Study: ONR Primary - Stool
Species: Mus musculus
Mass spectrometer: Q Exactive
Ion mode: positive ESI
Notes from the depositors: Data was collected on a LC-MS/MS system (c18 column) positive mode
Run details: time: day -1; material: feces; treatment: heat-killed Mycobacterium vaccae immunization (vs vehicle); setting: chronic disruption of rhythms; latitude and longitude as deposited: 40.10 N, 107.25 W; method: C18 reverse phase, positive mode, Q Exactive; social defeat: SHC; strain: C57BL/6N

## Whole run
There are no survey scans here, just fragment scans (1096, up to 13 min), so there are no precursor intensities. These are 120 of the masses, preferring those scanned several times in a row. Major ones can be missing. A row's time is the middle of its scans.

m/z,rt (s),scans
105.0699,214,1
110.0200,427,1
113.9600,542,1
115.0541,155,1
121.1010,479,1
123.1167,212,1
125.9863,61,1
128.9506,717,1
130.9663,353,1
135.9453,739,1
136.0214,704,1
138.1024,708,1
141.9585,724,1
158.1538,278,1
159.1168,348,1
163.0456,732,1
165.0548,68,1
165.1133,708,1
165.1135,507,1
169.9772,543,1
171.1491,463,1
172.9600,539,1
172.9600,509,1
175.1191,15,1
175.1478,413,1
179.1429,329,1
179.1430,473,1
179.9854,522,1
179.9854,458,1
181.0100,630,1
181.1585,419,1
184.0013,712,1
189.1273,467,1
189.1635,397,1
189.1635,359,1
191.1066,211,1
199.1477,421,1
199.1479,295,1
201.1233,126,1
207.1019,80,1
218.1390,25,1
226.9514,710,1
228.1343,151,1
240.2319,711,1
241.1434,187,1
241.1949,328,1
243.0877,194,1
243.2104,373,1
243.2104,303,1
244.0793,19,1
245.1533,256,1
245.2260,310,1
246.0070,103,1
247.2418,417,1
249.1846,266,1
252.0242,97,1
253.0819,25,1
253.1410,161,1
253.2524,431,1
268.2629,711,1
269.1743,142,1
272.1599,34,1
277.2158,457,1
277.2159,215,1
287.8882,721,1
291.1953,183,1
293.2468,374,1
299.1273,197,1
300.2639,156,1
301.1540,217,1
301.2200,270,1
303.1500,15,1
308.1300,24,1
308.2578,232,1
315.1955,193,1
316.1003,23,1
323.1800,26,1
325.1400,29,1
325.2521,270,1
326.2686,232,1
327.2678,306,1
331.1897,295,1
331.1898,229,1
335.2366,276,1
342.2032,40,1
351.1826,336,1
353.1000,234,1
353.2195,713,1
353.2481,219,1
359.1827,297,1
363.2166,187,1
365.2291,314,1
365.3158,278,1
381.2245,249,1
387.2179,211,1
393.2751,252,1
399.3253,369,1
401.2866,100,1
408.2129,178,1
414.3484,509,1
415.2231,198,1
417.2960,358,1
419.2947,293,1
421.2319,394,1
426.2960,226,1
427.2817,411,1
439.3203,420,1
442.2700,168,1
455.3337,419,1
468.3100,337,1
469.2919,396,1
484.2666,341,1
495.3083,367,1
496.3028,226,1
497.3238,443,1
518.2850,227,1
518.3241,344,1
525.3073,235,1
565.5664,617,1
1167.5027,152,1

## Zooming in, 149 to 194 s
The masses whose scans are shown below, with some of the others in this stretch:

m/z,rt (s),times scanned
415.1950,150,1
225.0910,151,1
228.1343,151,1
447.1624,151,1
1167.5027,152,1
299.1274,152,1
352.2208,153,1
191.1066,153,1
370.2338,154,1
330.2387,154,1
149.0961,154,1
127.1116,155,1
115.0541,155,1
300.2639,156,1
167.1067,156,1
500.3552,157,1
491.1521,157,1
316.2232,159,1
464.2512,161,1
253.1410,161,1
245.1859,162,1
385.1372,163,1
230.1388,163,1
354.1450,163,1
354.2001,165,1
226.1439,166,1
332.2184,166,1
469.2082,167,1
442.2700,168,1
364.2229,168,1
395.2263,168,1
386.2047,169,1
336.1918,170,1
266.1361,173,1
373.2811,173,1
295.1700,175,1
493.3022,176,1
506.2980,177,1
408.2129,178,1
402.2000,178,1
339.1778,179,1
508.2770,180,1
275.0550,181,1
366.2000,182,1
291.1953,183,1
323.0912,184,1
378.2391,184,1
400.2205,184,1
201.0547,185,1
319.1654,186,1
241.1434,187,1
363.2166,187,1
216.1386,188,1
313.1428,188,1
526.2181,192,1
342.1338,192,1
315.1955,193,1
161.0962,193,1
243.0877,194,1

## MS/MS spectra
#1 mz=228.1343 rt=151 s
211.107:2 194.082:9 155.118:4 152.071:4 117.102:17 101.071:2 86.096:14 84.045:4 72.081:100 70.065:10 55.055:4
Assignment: Tentative composition C10H18N3O3+. Confidence 0.83.
Peak assignments:
  55.055 C4H7+
  70.065 C4H8N+
  72.081 C4H10N+
  86.096 C5H12N+
  117.102 C5H13N2O+
  155.118 C8H15N2O+ loss of C2H3NO2

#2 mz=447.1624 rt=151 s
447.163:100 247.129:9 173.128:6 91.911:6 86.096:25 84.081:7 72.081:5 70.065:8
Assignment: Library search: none. No formula scored well. By mass alone: 86.096 C5H12N+, 84.081 C5H10N+, 72.081 C4H10N+, 70.065 C4H8N+.

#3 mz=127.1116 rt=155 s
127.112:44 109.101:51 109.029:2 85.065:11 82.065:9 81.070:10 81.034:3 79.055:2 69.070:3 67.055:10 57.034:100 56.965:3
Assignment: C8H15O+; most likely C8H14O as [M+H]+. No structure assigned. Confidence 0.86.
Peak assignments:
  57.034 C3H5O+ loss of C5H10
  67.055 C5H7+ loss of C3H8O
  81.070 C6H9+ loss of C2H6O
  85.065 C5H9O+ loss of C3H6
  109.101 C8H13+ loss of H2O
  127.112 precursor
Possible structures for C8H14O [M+H]+ (probability):
  0.48 octenal, CCCCCC=CC=O
  0.07 oct-6-en-3-one, CC=CCCC(=O)CC
  0.03 5-methylhept-2-enal, CCC(C)CC=CC=O
  0.42 other

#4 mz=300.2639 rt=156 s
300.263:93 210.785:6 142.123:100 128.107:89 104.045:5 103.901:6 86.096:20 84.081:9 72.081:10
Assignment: The ion is C16H34N3O2+. Confidence 0.92.
Peak assignments:
  72.081 C4H10N+
  84.081 C5H10N+
  86.096 C5H12N+
  128.107 C7H14NO+
  142.123 C8H16NO+
  300.263 precursor

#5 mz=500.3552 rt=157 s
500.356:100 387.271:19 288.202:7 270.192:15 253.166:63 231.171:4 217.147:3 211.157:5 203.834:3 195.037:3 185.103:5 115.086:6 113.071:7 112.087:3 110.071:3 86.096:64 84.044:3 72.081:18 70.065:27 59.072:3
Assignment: C23H46N7O5+; most likely C23H45N7O5 as [M+H]+. No structure assigned. Confidence 0.93.
Peak assignments:
  70.065 C4H8N+
  72.081 C4H10N+
  84.044 C4H6NO+
  86.096 C5H12N+
  110.071 C5H8N3+
  112.087 C5H10N3+
  113.071 C5H9N2O+
  115.086 C5H11N2O+
  185.103 C7H13N4O2+
  231.171 C11H23N2O3+
  253.166 C12H21N4O2+
  270.192 C12H24N5O2+
  288.202 C12H26N5O3+
  387.271 C17H35N6O4+
  500.356 precursor

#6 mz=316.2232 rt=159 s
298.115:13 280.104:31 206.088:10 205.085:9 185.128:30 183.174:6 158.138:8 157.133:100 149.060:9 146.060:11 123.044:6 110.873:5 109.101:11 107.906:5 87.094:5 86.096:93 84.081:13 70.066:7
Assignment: C15H30N3O4+; most likely C15H29N3O4 as [M+H]+. No structure assigned. Confidence 0.96.
Peak assignments:
  70.066 C4H8N+
  84.081 C5H10N+
  86.096 C5H12N+
  109.101 C8H13+
  123.044 C7H7O2+
  146.060 C9H8NO+
  149.060 C9H9O2+
  157.133 C8H17N2O+
  183.174 C12H23O+
  185.128 C9H17N2O2+

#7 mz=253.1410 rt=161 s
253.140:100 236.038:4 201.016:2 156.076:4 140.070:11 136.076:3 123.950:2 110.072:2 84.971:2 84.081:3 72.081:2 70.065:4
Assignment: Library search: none. No formula scored well. By mass alone: 156.076 C6H10N3O2+, 84.081 C5H10N+, 72.081 C4H10N+, 70.065 C4H8N+.

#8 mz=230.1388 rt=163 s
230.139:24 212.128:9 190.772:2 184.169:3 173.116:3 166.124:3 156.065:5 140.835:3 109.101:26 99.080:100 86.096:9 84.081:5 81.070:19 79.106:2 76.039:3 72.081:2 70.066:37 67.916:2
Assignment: The ion is C11H20NO4+. Confidence 1.00.
Peak assignments:
  70.066 C4H8N+
  81.070 C6H9+
  84.081 C5H10N+
  86.096 C5H12N+
  99.080 C6H11O+
  109.101 C8H13+
  156.065 C7H10NO3+ loss of C4H10O
  212.128 C11H18NO3+ loss of H2O
  230.139 precursor

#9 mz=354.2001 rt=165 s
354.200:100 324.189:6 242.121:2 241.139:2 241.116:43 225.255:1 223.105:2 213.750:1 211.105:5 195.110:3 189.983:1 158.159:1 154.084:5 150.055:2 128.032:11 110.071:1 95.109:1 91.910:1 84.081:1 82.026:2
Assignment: C15H29N3NaO5+; most likely C15H29N3O5 as [M+Na]+. No structure assigned. Confidence 0.97.
Peak assignments:
  82.026 C2H5NNaO+
  128.032 C3H7NNaO3+
  154.084 C6H13NNaO2+
  195.110 C8H16N2NaO2+
  211.105 C8H16N2NaO3+
  223.105 C9H16N2NaO3+
  241.116 C9H18N2NaO4+
  324.189 C14H27N3NaO4+ loss of CH2O
  354.200 precursor

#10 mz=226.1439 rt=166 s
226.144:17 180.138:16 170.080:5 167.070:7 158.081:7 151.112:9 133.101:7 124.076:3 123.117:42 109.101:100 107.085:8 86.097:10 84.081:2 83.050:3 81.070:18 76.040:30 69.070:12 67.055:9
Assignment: The ion is C12H20NO3+. Confidence 1.00. Class: Carboxylic acids and derivatives.
Peak assignments:
  67.055 C5H7+
  69.070 C5H9+
  76.040 C2H6NO2+
  81.070 C6H9+
  86.097 C5H12N+
  107.085 C8H11+
  109.101 C8H13+
  123.117 C9H15+
  133.101 C10H13+ loss of C2H7NO3
  151.112 C10H15O+ loss of C2H5NO2
  158.081 C7H12NO3+ loss of C5H8
  167.070 C9H11O3+ loss of C3H9N
  170.080 C8H12NO3+ loss of C4H8
  180.138 C11H18NO+ loss of CH2O2
  226.144 precursor

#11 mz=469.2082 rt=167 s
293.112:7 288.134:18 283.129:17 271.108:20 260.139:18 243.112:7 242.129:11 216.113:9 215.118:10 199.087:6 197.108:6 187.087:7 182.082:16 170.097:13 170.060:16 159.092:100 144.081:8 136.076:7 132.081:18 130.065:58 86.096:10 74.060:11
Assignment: [M+H]+ of C24H28N4O6; probably CC(O)C(NC(=O)C(N)Cc1c[nH]c2ccccc12)C(=O)NC(Cc1ccc(O)cc1)C(=O)O or a near isomer. Confidence 0.75.
Peak assignments:
  74.060 C3H8NO+
  86.096 C5H12N+
  130.065 C9H8N+
  132.081 C9H10N+
  136.076 C8H10NO+
  144.081 C10H10N+
  159.092 C10H11N2+
  170.060 C11H8NO+
  170.097 C12H12N+
  182.082 C9H12NO3+
  187.087 C11H11N2O+
  197.108 C13H13N2+
  199.087 C12H11N2O+
  215.118 C13H15N2O+
  216.113 C12H14N3O+
  242.129 C14H16N3O+
  260.139 C14H18N3O2+
  271.108 C15H15N2O3+
  283.129 C13H19N2O5+
  288.134 C15H18N3O3+

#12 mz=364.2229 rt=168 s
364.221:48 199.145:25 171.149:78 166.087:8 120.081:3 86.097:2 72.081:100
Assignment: [M+H]+ of C19H29N3O4; probably Val-Val-Phe, CC(C)C(N)C(=O)NC(C(=O)NC(Cc1ccccc1)C(=O)O)C(C)C or a near isomer. Confidence 0.76.
Peak assignments:
  72.081 C4H10N+
  166.087 C9H12NO2+
  171.149 C9H19N2O+
  199.145 C10H19N2O2+
  364.221 precursor

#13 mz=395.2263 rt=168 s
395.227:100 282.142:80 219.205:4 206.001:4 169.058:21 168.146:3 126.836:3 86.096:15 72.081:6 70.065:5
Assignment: C17H32N4NaO5+; most likely C17H32N4O5 as [M+Na]+. No structure assigned. Confidence 0.98.
Peak assignments:
  70.065 C4H8N+
  72.081 C4H10N+
  86.096 C5H12N+
  169.058 C5H10N2NaO3+
  282.142 C11H21N3NaO4+
  395.227 precursor

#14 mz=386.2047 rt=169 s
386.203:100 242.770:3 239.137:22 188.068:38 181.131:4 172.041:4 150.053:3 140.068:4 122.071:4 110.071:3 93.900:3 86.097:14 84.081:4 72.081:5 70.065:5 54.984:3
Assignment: Appears at about the same time as scan 12, and together they fit one molecule, C19H29N3O4, as [M+H]+ there and [M+Na]+ here. So this ion is probably C19H29N3NaO4+.
Peak assignments:
  70.065 C4H8N+
  72.081 C4H10N+
  84.081 C5H10N+
  86.097 C5H12N+
  110.071 C5H8N3+
  122.071 C6H8N3+
  140.068 C5H11NNaO2+
  150.053 C6H9NNaO2+
  181.131 C8H18N2NaO+
  188.068 C9H11NNaO2+
  239.137 C10H20N2NaO3+
  386.203 precursor
Possible structures for C19H29N3O4 [M+Na]+ (probability):
  0.39 Val-Val-Phe, CC(C)C(N)C(=O)NC(C(=O)NC(Cc1ccccc1)C(=O)O)C(C)C
  0.61 other

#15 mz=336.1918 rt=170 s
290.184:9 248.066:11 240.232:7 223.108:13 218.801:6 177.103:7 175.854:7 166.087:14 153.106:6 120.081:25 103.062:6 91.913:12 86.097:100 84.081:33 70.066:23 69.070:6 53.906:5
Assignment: C17H26N3O4+; most likely C17H25N3O4 as [M+H]+. No structure assigned. Confidence 0.90.
Peak assignments:
  69.070 C5H9+
  70.066 C4H8N+
  84.081 C5H10N+
  86.097 C5H12N+
  120.081 C8H10N+
  166.087 C9H12NO2+
  177.103 C10H13N2O+
  223.108 C11H15N2O3+
Possible structures for C17H25N3O4 [M+H]+ (probability):
  0.13 Leu-Gly-Phe, CC(C)CC(N)C(=O)NCC(=O)NC(Cc1ccccc1)C(=O)O
  0.06 Ile-Gly-Phe, CCC(C)C(N)C(=O)NCC(=O)NC(Cc1ccccc1)C(=O)O
  0.05 Gly-Leu-Phe, CC(C)CC(NC(=O)CN)C(=O)NC(Cc1ccccc1)C(=O)O
  0.76 other

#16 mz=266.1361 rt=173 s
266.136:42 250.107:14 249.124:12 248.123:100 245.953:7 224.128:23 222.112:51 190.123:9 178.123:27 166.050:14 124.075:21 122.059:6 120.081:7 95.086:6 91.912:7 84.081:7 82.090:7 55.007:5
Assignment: The ion is C12H21NNaO4+. This scan alone may not settle the call.

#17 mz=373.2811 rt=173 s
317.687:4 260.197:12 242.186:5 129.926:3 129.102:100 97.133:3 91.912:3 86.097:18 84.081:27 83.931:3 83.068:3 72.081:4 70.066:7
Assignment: [M+H]+ of C18H36N4O4; a weak lead is Lys-Ile-Leu, CCC(C)C(NC(=O)C(N)CCCCN)C(=O)NC(CC(C)C)C(=O)O or something close to it. Confidence 0.52.
Peak assignments:
  70.066 C4H8N+
  84.081 C5H10N+
  86.097 C5H12N+
  129.102 C6H13N2O+
  242.186 C12H24N3O2+
  260.197 C12H26N3O3+

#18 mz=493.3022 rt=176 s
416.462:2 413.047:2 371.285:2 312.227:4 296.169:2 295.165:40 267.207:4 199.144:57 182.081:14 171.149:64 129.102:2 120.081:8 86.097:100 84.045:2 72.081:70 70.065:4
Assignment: C25H41N4O6+; most likely C25H40N4O6 as [M+H]+. No structure assigned. Confidence 0.99.
Peak assignments:
  72.081 C4H10N+
  86.097 C5H12N+
  120.081 C8H10N+
  171.149 C9H19N2O+
  182.081 C9H12NO3+
  199.144 C10H19N2O2+
  295.165 C15H23N2O4+
  312.227 C16H30N3O3+
Possible structures for C25H40N4O6 [M+H]+ (probability):
  0.13 CCC(C)C(NC(=O)C(NC(=O)C(N)C(C)C)C(C)C)C(=O)NC(Cc1ccc(O)cc1)C(=O)O (in silico)
  0.04 CC(C)CC(NC(=O)C(NC(=O)C(N)C(C)C)C(C)C)C(=O)NC(Cc1ccc(O)cc1)C(=O)O (in silico)
  0.83 other

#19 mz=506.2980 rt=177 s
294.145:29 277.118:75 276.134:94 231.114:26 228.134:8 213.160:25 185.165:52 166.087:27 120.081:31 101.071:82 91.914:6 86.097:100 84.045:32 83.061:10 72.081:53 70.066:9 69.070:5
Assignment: C25H40N5O6+; most likely C25H39N5O6 as [M+H]+. No structure assigned. Confidence 0.99.
Peak assignments:
  69.070 C5H9+
  70.066 C4H8N+
  72.081 C4H10N+
  83.061 C4H7N2+
  84.045 C4H6NO+
  86.097 C5H12N+
  101.071 C4H9N2O+
  120.081 C8H10N+
  166.087 C9H12NO2+
  185.165 C10H21N2O+
  213.160 C11H21N2O2+
  228.134 C10H18N3O3+
  276.134 C14H18N3O3+
  277.118 C14H17N2O4+
  294.145 C14H20N3O4+
Possible structures for C25H39N5O6 [M+H]+ (probability):
  0.20 CCC(C)C(N)C(=O)NC(C(=O)NC(CCC(N)=O)C(=O)NC(Cc1ccccc1)C(=O)O)C(C)C (in silico)
  0.80 other

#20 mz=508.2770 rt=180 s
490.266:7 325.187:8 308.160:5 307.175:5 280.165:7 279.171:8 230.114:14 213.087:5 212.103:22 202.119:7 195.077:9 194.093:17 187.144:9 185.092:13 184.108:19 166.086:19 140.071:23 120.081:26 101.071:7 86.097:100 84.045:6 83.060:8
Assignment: C24H38N5O7+; most likely C24H37N5O7 as [M+H]+. No structure assigned. Confidence 0.99.
Peak assignments:
  83.060 C4H7N2+
  84.045 C4H6NO+
  86.097 C5H12N+
  101.071 C4H9N2O+
  120.081 C8H10N+
  140.071 C7H10NO2+
  166.086 C9H12NO2+
  184.108 C8H14N3O2+
  185.092 C8H13N2O3+
  187.144 C9H19N2O2+
  194.093 C9H12N3O2+
  195.077 C9H11N2O3+
  202.119 C8H16N3O3+
  212.103 C9H14N3O3+
  213.087 C9H13N2O4+
  230.114 C9H16N3O4+
  279.171 C15H23N2O3+
  280.165 C14H22N3O3+
  307.175 C14H27O7+
  308.160 C15H22N3O4+
  325.187 C15H25N4O4+
  490.266 C24H36N5O6+ loss of H2O
Possible structures for C24H37N5O7 [M+H]+ (probability):
  0.18 CC(C)CC(NC(=O)C(NC(=O)C(N)CCC(N)=O)C(C)O)C(=O)NC(Cc1ccccc1)C(=O)O (in silico)
  0.82 other

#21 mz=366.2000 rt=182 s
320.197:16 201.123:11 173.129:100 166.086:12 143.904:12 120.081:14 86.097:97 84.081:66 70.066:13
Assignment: [M+H]+ of C18H27N3O5; a weak lead is Ser-Leu-Phe, CC(C)CC(NC(=O)C(N)CO)C(=O)NC(Cc1ccccc1)C(=O)O or something close to it. Confidence 0.52.
Peak assignments:
  70.066 C4H8N+
  84.081 C5H10N+
  86.097 C5H12N+
  120.081 C8H10N+
  166.086 C9H12NO2+
  173.129 C8H17N2O2+
  201.123 C9H17N2O3+
  320.197 C17H26N3O3+ loss of CH2O2
Possible structures for C18H27N3O5 [M+H]+ (probability):
  0.26 Ser-Leu-Phe, CC(C)CC(NC(=O)C(N)CO)C(=O)NC(Cc1ccccc1)C(=O)O
  0.07 Ser-Ile-Phe, CCC(C)C(NC(=O)C(N)CO)C(=O)NC(Cc1ccccc1)C(=O)O
  0.67 other

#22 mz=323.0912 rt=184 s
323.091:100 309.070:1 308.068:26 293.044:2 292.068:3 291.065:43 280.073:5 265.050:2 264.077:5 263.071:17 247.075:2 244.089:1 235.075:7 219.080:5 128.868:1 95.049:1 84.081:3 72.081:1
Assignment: The ion is C19H15O5+. Confidence 1.00.
Peak assignments:
  219.080 C16H11O+
  235.075 C16H11O2+ loss of C3H4O3
  247.075 C17H11O2+ loss of C2H4O3
  263.071 C17H11O3+ loss of C2H4O2
  264.077 C17H12O3+•
  265.050 C16H9O4+ loss of C3H6O
  280.073 C17H12O4+•
  291.065 C18H11O4+ loss of CH4O
  293.044 C17H9O5+ loss of C2H6
  308.068 C18H12O5+•
  323.091 precursor

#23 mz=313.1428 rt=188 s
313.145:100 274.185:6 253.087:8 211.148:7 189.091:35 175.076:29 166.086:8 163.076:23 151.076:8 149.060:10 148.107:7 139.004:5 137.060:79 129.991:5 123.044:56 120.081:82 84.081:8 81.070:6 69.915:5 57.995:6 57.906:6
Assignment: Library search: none. No formula scored well. By mass alone: 137.060 C8H9O2+, 123.044 C7H7O2+, 120.081 C8H10N+, 84.081 C5H10N+, 81.070 C6H9+.

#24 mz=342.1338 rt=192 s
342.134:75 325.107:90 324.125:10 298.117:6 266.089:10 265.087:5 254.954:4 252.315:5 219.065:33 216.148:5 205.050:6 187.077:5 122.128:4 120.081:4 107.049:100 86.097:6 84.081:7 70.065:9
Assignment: The ion is C19H20NO5+. Confidence 0.93.
Peak assignments:
  70.065 C4H8N+
  84.081 C5H10N+
  86.097 C5H12N+
  107.049 C7H7O+
  120.081 C8H10N+
  205.050 C11H9O4+
  219.065 C12H11O4+
  265.087 C17H13O3+ loss of C2H7NO2
  325.107 C19H17O5+ loss of NH3
  342.134 precursor

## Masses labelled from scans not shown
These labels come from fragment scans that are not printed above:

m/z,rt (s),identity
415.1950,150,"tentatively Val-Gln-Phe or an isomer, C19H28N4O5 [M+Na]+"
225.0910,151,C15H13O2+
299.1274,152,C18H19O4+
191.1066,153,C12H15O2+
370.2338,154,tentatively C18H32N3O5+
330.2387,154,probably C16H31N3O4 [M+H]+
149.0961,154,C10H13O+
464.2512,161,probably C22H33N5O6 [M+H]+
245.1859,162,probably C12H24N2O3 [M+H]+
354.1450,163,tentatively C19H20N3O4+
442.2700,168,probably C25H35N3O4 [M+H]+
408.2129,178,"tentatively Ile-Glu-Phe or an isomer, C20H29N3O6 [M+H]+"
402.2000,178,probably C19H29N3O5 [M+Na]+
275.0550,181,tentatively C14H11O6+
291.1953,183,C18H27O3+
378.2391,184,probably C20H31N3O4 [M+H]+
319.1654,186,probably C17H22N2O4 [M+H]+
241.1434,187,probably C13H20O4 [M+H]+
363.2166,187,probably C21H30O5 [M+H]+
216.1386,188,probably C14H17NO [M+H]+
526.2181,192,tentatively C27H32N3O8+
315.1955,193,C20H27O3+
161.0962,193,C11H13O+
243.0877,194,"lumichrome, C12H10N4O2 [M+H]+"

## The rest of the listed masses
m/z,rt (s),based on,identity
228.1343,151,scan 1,tentatively C10H18N3O3+
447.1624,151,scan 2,unknown
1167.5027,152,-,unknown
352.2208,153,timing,probably [M+Na]+ of the molecule that gives 330.2387 (C16H31N3O4)
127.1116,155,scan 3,probably C8H14O [M+H]+
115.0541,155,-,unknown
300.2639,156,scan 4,C16H34N3O2+
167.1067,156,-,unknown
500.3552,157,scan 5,probably C23H45N7O5 [M+H]+
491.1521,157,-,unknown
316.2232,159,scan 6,probably C15H29N3O4 [M+H]+
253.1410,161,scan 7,unknown
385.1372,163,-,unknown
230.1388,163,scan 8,C11H20NO4+
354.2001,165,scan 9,probably C15H29N3O5 [M+Na]+
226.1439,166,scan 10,C12H20NO3+
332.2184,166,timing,probably [M+H]+ of the molecule that gives 354.2001 (C15H29N3O5)
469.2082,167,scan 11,"likely CC(O)C(NC(=O)C(N)Cc1c[nH]c2ccccc12)C(=O)NC(Cc1ccc(O)cc1)C(=O)O or an isomer, C24H28N4O6 [M+H]+"
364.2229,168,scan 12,"likely Val-Val-Phe or an isomer, C19H29N3O4 [M+H]+"
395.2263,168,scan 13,probably C17H32N4O5 [M+Na]+
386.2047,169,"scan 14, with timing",probably [M+Na]+ of the molecule that gives 364.2229 (likely Val-Val-Phe or an isomer)
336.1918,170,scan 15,probably C17H25N3O4 [M+H]+
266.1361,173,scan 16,probably C12H21NNaO4+
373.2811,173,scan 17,"tentatively Lys-Ile-Leu or an isomer, C18H36N4O4 [M+H]+"
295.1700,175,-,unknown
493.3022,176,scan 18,probably C25H40N4O6 [M+H]+
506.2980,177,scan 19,probably C25H39N5O6 [M+H]+
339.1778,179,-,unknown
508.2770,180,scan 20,probably C24H37N5O7 [M+H]+
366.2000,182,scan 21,"tentatively Ser-Leu-Phe or an isomer, C18H27N3O5 [M+H]+"
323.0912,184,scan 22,C19H15O5+
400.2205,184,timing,probably [M+Na]+ of the molecule that gives 378.2391 (C20H31N3O4)
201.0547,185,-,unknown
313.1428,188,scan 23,unknown
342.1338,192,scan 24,C19H20NO5+

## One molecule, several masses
- At 154 s, 2 masses probably come from one molecule, C16H31N3O4: 330.2387 [M+H]+ and 352.2208 [M+Na]+.
- At 165 s, 2 masses probably come from one molecule, C15H29N3O5: 354.2001 [M+Na]+ and 332.2184 [M+H]+.
- At 168 s, 2 masses probably come from one molecule, likely Val-Val-Phe or an isomer (C19H29N3O4): 364.2229 [M+H]+ and 386.2047 [M+Na]+.
- At 184 s, 2 masses probably come from one molecule, C20H31N3O4: 378.2391 [M+H]+ and 400.2205 [M+Na]+.